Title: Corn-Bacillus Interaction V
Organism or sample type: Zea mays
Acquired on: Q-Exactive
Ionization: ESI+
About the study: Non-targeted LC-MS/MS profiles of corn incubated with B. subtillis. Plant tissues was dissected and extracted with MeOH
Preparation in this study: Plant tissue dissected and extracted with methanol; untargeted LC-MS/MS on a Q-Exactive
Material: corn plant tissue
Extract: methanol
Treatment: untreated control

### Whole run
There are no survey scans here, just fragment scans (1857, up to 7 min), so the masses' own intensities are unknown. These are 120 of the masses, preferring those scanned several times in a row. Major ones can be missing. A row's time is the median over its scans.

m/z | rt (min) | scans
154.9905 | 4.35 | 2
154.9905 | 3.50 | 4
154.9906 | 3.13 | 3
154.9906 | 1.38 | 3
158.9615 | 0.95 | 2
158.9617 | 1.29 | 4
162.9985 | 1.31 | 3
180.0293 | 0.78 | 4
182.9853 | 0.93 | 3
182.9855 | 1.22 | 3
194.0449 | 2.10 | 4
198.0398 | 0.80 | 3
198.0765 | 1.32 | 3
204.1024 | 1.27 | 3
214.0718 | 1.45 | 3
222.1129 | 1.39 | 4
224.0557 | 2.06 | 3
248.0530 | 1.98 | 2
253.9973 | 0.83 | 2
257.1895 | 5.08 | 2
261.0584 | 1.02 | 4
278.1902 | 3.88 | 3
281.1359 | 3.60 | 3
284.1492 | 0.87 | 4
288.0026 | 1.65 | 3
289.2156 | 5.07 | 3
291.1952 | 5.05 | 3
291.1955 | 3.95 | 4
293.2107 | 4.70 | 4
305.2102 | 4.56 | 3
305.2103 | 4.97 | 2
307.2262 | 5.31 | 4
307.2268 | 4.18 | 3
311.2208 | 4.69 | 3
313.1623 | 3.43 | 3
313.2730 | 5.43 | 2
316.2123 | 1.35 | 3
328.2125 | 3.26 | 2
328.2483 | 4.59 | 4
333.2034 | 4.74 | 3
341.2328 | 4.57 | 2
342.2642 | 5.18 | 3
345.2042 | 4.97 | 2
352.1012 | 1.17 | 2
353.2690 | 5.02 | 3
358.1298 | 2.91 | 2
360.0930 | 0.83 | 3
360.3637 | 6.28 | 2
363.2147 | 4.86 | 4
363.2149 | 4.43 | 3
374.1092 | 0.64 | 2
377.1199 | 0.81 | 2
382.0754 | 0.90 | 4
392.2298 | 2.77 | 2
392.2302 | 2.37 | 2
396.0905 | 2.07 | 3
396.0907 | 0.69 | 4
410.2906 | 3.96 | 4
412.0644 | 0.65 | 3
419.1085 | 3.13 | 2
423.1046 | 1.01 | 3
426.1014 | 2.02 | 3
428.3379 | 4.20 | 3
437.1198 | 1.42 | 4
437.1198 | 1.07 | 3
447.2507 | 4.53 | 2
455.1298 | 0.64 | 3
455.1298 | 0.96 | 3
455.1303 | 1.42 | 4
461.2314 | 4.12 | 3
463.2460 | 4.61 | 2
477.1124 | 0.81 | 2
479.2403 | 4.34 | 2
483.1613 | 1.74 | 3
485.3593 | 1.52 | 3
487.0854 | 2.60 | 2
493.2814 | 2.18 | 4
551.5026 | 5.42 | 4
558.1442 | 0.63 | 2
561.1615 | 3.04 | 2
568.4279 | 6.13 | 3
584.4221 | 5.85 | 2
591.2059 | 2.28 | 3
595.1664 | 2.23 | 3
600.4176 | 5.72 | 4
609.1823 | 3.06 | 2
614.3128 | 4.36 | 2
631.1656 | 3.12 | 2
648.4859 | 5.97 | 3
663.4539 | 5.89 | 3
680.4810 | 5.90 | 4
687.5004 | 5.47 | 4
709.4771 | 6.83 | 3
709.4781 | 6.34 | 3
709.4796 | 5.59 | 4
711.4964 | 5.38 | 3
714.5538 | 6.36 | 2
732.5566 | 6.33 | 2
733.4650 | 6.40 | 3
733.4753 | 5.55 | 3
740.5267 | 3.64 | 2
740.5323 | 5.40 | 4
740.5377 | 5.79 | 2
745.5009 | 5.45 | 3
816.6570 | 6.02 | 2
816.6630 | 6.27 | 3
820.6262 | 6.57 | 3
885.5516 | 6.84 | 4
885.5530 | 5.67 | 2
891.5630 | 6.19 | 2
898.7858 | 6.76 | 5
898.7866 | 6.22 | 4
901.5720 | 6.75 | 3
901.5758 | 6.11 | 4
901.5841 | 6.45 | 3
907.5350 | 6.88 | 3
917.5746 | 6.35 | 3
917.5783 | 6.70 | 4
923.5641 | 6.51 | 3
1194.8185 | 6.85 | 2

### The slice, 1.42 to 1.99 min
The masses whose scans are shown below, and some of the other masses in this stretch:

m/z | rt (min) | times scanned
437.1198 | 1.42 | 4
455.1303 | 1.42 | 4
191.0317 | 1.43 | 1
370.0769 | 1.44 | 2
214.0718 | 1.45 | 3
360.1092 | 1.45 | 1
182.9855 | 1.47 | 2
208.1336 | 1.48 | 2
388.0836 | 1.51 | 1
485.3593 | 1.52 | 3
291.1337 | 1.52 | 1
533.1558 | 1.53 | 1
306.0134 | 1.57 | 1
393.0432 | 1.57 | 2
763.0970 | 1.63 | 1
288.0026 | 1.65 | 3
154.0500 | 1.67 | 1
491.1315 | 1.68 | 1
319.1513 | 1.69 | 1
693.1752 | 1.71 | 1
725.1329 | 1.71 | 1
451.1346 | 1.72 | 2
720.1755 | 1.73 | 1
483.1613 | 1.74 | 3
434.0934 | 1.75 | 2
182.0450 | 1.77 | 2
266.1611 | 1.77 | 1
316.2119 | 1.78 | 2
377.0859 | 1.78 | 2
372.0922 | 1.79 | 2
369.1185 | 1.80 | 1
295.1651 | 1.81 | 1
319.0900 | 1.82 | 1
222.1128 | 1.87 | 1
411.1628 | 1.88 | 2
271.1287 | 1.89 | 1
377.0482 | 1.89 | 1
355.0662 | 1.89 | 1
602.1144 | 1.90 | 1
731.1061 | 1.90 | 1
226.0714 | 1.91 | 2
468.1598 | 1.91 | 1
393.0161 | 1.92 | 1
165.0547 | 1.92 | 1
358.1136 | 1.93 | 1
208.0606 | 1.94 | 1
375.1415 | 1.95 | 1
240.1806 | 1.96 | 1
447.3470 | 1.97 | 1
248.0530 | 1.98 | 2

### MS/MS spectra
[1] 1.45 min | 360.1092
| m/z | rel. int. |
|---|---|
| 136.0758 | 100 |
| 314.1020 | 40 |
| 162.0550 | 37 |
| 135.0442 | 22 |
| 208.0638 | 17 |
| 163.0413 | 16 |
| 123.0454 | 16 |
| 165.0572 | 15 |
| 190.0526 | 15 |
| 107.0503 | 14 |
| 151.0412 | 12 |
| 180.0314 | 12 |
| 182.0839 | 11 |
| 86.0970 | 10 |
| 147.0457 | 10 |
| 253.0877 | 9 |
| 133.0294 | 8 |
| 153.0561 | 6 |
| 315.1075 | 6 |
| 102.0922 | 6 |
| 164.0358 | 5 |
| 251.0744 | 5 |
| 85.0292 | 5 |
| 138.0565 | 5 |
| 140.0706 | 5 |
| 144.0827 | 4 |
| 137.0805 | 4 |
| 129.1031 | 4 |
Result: Fragments with one fitting formula: 102.0922 C5H12NO+, 86.0970 C5H12N+, 85.0292 C4H5O2+. Formula: undetermined. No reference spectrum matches. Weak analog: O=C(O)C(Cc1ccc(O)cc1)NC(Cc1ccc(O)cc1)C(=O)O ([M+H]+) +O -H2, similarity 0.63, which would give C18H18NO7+.

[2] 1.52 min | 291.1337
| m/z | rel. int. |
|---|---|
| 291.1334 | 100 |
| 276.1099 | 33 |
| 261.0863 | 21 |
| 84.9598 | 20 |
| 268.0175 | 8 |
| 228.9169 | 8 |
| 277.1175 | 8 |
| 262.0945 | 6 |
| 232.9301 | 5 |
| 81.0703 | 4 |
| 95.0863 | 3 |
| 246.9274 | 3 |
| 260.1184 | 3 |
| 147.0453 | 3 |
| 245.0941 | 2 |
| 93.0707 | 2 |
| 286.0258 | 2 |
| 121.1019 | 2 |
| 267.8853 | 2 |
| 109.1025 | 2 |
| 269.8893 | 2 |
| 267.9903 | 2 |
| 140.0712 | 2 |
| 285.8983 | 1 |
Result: Tentative composition C15H19N2O4+. Another ion of the same compound would help confirm this.

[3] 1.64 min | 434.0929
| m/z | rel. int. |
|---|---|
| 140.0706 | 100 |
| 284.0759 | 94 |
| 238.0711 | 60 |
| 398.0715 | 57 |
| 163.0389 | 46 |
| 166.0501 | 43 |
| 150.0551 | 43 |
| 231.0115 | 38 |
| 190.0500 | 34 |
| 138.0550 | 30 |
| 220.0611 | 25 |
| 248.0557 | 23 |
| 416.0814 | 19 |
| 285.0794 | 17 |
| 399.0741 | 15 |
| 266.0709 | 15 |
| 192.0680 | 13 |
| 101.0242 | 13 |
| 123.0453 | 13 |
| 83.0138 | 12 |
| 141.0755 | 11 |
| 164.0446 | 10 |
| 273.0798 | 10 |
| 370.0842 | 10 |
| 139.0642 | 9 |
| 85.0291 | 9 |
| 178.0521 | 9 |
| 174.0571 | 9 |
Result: Mass differences fit H2O to 416.0814, 2 H2O to 398.0715. Fragments with one fitting formula: 101.0242 C4H5O3+, 85.0291 C4H5O2+, 83.0138 C4H3O2+. Formula: undetermined. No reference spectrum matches.

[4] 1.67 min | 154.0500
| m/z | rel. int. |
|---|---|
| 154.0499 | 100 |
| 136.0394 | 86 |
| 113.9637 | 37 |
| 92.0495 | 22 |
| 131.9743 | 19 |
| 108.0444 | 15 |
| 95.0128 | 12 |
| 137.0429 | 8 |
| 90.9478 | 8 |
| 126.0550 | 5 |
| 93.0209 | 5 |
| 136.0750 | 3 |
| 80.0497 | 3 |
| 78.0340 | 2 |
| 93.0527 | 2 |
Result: Assigned product ions: 136.0394 C7H6NO2+, 126.0550 C6H8NO2+, 108.0444 C6H6NO+, 95.0128 C5H3O2+, 92.0495 C6H6N+. Likely formula C7H7NO3 ([M+H]+, ion C7H8NO3+).

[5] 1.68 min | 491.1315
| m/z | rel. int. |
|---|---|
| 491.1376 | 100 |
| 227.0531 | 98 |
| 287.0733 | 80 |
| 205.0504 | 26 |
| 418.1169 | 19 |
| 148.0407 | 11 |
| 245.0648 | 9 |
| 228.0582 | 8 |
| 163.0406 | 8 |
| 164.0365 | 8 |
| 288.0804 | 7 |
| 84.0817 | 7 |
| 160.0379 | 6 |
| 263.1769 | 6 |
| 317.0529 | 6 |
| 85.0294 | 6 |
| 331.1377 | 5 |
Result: Fragments with one fitting formula: 85.0294 C4H5O2+, 84.0817 C5H10N+. Formula: undetermined. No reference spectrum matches.

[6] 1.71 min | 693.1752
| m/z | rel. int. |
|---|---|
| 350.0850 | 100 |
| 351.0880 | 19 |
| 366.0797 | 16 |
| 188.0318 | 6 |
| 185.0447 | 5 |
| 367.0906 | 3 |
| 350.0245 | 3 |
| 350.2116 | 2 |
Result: Peaks explained: 366.0797 C9H21NO12P+, 350.0850 C9H21NO11P+. Formula C23H37N2O20P ([M+H]+), rings plus double bonds: 7. No structure assigned.

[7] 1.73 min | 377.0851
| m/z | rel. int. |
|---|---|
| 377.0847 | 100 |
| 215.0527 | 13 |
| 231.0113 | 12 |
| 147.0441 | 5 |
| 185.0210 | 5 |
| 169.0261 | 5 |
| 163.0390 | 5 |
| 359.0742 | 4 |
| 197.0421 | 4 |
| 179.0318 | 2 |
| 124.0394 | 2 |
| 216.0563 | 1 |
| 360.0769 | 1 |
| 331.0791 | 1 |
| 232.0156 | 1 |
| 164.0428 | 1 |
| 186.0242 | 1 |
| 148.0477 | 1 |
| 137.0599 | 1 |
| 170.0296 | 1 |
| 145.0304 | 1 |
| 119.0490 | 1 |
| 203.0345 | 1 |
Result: Assigned product ions: 215.0527 C7H12NaO6+, 185.0210 C9H6NaO3+. Tentative: Chlorogenic Acid (C16H18O9, [M+Na]+), O=C(C=Cc1ccc(O)c(O)c1)OC1CC(O)(C(=O)O)CC(O)C1O, or a close isomer. The isomer Cryptochlorogenic acid (O=C(C=Cc1ccc(O)c(O)c1)OC1C(O)CC(O)(C(=O)O)CC1O) fits about as well.

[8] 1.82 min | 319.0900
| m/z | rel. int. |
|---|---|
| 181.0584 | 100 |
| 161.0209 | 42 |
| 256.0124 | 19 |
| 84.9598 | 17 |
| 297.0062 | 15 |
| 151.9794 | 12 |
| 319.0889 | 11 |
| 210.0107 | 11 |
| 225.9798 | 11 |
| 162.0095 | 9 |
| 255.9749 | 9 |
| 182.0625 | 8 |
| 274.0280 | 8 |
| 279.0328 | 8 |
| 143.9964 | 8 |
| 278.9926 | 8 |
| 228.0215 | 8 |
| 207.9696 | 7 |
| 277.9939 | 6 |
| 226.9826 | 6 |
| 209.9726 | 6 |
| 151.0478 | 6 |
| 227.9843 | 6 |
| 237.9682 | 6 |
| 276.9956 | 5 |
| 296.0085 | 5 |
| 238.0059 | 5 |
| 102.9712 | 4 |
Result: Likely formula C13H16N2O6 ([M+Na]+, ion C13H16N2NaO6+).

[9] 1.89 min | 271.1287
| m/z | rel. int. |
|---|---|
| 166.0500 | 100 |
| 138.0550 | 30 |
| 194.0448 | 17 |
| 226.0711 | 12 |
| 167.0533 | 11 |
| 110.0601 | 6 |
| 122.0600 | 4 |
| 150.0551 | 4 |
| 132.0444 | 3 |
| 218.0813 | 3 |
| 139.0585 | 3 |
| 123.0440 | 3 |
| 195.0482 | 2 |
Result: Peaks explained: 226.0711 C10H12NO5+, 194.0448 C9H8NO4+, 166.0500 C8H8NO3+, 138.0550 C7H8NO2+. Tentative composition C12H19N2O5+.
Candidates for C12H15NO5 [M+NH4]+, with the chance of each:
CCOC1Oc2cc(OC)ccc2N(OC)C1=O (in silico): 0.11
none of these: 0.89

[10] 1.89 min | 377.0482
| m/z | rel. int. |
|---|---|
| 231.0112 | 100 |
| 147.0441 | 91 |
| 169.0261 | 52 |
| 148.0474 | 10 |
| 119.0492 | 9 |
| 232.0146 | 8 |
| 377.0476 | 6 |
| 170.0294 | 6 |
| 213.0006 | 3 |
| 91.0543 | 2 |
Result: Assigned product ions: 231.0112 C6H8NaO8+, 169.0261 C9H6NaO2+, 147.0441 C9H7O2+, 119.0492 C8H7O+. [M+Na]+ of C15H14O10; best candidate, uncertain: O=C(O)CC(O)(C(=O)O)C(OC(=O)C=Cc1ccc(O)cc1)C(=O)O.
Candidates for C15H14O10 [M+Na]+, with the chance of each:
O=C(O)CC(O)(C(=O)O)C(OC(=O)C=Cc1ccc(O)cc1)C(=O)O: 0.61
none of these: 0.39

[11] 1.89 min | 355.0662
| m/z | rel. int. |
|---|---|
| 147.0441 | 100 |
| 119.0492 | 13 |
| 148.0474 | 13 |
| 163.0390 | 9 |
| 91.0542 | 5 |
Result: Appears at about the same time as scan 10, and the two masses fit one molecule, C15H14O10, as [M+Na]+ there and [M+H]+ here. So this ion is probably C15H15O10+.
Candidates for C15H14O10 [M+H]+, with the chance of each:
O=C(O)CC(O)(C(=O)O)C(OC(=O)C=Cc1ccc(O)cc1)C(=O)O: 0.48
none of these: 0.52

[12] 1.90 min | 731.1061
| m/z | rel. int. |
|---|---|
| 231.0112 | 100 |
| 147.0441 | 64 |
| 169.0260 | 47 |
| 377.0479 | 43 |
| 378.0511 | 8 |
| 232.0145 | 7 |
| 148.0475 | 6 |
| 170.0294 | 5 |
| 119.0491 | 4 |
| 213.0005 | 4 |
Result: Comes out with scan 10, and together they fit one molecule, C15H14O10, as [M+Na]+ there and [2M+Na]+ here. So this ion is probably C30H28NaO20+.
Candidates for C15H14O10 [2M+Na]+, with the chance of each:
O=C(O)CC(O)(C(=O)O)C(OC(=O)C=Cc1ccc(O)cc1)C(=O)O: 0.23
none of these: 0.77

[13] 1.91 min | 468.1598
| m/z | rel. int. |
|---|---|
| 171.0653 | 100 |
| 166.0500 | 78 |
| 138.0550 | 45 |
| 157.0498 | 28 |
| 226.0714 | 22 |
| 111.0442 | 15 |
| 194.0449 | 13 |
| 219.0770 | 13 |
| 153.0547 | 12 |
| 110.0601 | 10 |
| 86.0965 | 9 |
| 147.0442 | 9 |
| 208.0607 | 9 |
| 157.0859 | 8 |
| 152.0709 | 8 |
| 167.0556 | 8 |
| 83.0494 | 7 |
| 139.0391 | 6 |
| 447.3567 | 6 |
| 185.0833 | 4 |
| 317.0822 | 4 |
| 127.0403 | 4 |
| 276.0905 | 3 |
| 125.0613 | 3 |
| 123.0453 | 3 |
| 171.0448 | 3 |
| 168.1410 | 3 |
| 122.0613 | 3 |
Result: Tentative composition C20H26N3O10+. Another ion of the same compound would help confirm this.

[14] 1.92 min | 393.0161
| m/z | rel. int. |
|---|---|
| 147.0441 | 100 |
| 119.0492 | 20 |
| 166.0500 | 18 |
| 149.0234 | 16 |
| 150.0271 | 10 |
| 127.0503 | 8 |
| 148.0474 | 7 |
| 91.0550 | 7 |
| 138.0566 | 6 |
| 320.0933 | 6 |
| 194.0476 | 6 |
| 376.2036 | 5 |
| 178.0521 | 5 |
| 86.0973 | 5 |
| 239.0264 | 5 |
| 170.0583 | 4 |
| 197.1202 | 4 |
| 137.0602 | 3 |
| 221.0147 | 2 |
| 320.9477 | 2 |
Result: Fragments with one fitting formula: 127.0503 C5H7N2O2+, 91.0550 C7H7+, 86.0973 C5H12N+. Formula: undetermined. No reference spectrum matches.

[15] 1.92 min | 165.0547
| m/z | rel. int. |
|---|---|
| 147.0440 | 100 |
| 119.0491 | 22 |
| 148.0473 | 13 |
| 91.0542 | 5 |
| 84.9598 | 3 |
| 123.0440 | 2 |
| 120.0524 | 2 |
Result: Assigned product ions: 147.0440 C9H7O2+, 123.0440 C7H7O2+, 119.0491 C8H7O+, 91.0542 C7H7+. Level 2: p-coumaric acid | C9H8O3 | [M+H]+ | O=C(O)C=Cc1ccc(O)cc1

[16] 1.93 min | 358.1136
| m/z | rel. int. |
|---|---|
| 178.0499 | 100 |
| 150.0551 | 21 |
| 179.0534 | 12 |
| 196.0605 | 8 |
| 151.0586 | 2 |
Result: Mass differences fit C6H12O6 to 178.0499. Assigned ions: 178.0499 C9H8NO3+, 150.0551 C8H8NO2+. Likely HMBOA + O-Hex, COc1ccc2c(c1)OC(OC1OC(CO)C(O)C(O)C1O)C(=O)N2 or a close isomer (C15H19NO9, [M+H]+).

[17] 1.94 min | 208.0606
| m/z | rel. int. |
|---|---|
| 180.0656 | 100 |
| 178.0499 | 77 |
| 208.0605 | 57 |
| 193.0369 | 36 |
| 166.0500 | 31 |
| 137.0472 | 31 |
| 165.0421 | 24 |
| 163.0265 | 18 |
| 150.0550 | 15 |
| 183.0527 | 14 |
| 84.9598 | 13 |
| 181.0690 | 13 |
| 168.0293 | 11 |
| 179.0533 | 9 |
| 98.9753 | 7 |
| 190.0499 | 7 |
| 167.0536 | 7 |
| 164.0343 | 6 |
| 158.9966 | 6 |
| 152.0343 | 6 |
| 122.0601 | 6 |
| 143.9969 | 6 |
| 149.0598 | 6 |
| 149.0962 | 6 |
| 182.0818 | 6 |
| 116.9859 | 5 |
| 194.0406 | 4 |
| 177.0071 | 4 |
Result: Fragments: 180.0656 C9H10NO3+, 178.0499 C9H8NO3+, 166.0500 C8H8NO3+. Ion formula C10H10NO4+; adduct and structure open.

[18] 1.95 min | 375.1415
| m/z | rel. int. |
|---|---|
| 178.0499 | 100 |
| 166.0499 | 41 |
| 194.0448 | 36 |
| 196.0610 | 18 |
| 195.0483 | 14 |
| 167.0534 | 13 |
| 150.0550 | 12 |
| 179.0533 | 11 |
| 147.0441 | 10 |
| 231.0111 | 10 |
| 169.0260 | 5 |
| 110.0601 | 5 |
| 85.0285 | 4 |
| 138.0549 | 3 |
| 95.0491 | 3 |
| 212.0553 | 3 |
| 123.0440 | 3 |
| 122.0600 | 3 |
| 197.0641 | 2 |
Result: Elutes with scan 16, and the two masses fit one molecule, C15H19NO9, as [M+H]+ there and [M+NH4]+ here. That would make the ion C15H23N2O9+.
Candidates for C15H19NO9 [M+NH4]+, with the chance of each:
HMBOA + O-Hex, COc1ccc2c(c1)OC(OC1OC(CO)C(O)C(O)C1O)C(=O)N2: 0.40
COc1ccc2c(c1)OC(C1OC(CO)C(O)C(O)C1O)C(=O)N2O: 0.03
none of these: 0.57

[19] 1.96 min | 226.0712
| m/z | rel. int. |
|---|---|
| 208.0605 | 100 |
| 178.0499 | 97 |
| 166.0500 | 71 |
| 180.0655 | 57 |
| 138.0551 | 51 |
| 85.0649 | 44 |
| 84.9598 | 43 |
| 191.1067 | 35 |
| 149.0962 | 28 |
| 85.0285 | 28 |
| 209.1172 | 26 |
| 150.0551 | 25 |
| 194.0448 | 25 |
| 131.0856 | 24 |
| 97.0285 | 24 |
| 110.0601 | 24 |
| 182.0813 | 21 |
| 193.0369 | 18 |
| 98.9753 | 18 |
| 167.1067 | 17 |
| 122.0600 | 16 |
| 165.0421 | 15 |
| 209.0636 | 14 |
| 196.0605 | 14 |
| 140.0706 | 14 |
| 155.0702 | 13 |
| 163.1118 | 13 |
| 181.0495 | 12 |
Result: Fragments: 208.0605 C10H10NO4+, 178.0499 C9H8NO3+. Ion formula C10H12NO5+; adduct and structure open.

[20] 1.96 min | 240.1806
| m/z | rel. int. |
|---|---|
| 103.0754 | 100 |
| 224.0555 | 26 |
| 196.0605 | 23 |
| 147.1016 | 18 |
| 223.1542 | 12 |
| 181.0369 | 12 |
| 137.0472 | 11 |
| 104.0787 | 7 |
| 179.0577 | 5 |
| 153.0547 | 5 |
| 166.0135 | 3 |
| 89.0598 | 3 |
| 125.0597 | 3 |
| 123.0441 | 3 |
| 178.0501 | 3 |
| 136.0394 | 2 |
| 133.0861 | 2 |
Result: Assigned product ions: 223.1542 C10H23O5+, 147.1016 C7H15O3+, 103.0754 C5H11O2+. C10H22O5, seen as [M+NH4]+; assigned to Tetraglyme, COCCOCCOCCOCCOC.
Candidates for C10H22O5 [M+NH4]+, with the chance of each:
Tetraglyme, COCCOCCOCCOCCOC: 0.98
none of these: 0.02

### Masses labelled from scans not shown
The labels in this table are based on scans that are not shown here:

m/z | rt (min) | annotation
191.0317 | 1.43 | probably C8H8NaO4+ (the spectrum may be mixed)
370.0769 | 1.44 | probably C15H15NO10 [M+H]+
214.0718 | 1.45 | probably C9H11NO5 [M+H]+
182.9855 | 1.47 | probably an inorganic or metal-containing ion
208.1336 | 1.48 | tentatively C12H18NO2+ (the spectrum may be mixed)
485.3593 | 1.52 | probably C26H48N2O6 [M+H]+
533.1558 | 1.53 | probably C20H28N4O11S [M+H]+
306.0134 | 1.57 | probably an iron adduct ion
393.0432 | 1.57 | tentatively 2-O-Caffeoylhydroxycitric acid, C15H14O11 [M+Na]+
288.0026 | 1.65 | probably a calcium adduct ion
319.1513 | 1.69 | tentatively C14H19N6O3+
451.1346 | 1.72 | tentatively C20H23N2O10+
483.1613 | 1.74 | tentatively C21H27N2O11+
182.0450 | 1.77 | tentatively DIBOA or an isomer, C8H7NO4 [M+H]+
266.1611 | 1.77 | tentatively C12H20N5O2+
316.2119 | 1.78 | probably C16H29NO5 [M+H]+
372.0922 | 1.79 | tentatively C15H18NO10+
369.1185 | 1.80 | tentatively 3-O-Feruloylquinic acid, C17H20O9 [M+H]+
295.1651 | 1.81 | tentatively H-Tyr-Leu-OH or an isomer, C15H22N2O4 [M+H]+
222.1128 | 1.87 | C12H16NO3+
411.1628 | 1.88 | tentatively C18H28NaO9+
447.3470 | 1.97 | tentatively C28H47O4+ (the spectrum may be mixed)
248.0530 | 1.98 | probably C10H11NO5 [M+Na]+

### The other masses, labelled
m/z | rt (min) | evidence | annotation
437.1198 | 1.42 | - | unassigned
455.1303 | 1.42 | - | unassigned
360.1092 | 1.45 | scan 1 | unassigned
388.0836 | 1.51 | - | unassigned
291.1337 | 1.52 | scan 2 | tentatively C15H19N2O4+
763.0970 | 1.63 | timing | probably [2M+Na]+ of the molecule that gives 393.0432 (tentatively 2-O-Caffeoylhydroxycitric acid)
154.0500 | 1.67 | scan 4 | probably C7H7NO3 [M+H]+
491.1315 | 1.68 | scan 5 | unassigned
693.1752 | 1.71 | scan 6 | probably C23H37N2O20P [M+H]+
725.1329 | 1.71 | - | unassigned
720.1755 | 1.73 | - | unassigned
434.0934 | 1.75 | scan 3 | unassigned
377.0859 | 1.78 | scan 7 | tentatively Chlorogenic Acid or an isomer, C16H18O9 [M+Na]+
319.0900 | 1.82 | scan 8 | probably C13H16N2O6 [M+Na]+
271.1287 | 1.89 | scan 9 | tentatively C12H19N2O5+
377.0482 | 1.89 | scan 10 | tentatively O=C(O)CC(O)(C(=O)O)C(OC(=O)C=Cc1ccc(O)cc1)C(=O)O, C15H14O10 [M+Na]+
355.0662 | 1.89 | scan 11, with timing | probably [M+H]+ of the molecule that gives 377.0482 (C15H14O10)
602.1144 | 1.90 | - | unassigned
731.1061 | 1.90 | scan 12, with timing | probably [2M+Na]+ of the molecule that gives 377.0482 (C15H14O10)
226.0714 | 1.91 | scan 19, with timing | probably [M+H]+ of the molecule that gives 248.0530 (C10H11NO5)
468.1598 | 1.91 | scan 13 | tentatively C20H26N3O10+
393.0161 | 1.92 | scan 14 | unassigned
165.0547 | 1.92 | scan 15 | putatively p-coumaric acid, C9H8O3 [M+H]+
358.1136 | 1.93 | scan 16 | likely HMBOA + O-Hex or an isomer, C15H19NO9 [M+H]+
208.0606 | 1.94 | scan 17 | C10H10NO4+
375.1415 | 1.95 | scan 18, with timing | probably [M+NH4]+ of the molecule that gives 358.1136 (likely HMBOA + O-Hex or an isomer)
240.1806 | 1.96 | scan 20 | Tetraglyme, C10H22O5 [M+NH4]+, usually a lab contaminant

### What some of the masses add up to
- At 1.57 min, 2 masses probably come from one molecule, tentatively 2-O-Caffeoylhydroxycitric acid (C15H14O11): 393.0432 [M+Na]+ and 763.0970 [2M+Na]+.
- At 1.89 min, 3 masses probably come from one molecule, tentatively O=C(O)CC(O)(C(=O)O)C(OC(=O)C=Cc1ccc(O)cc1)C(=O)O (C15H14O10): 377.0482 [M+Na]+, 355.0662 [M+H]+ and 731.1061 [2M+Na]+.
- At 1.93 min, 2 masses probably come from one molecule, likely HMBOA + O-Hex or an isomer (C15H19NO9): 358.1136 [M+H]+ and 375.1415 [M+NH4]+.
- At 1.98 min, 2 masses probably come from one molecule, C10H11NO5: 248.0530 [M+Na]+ and 226.0714 [M+H]+.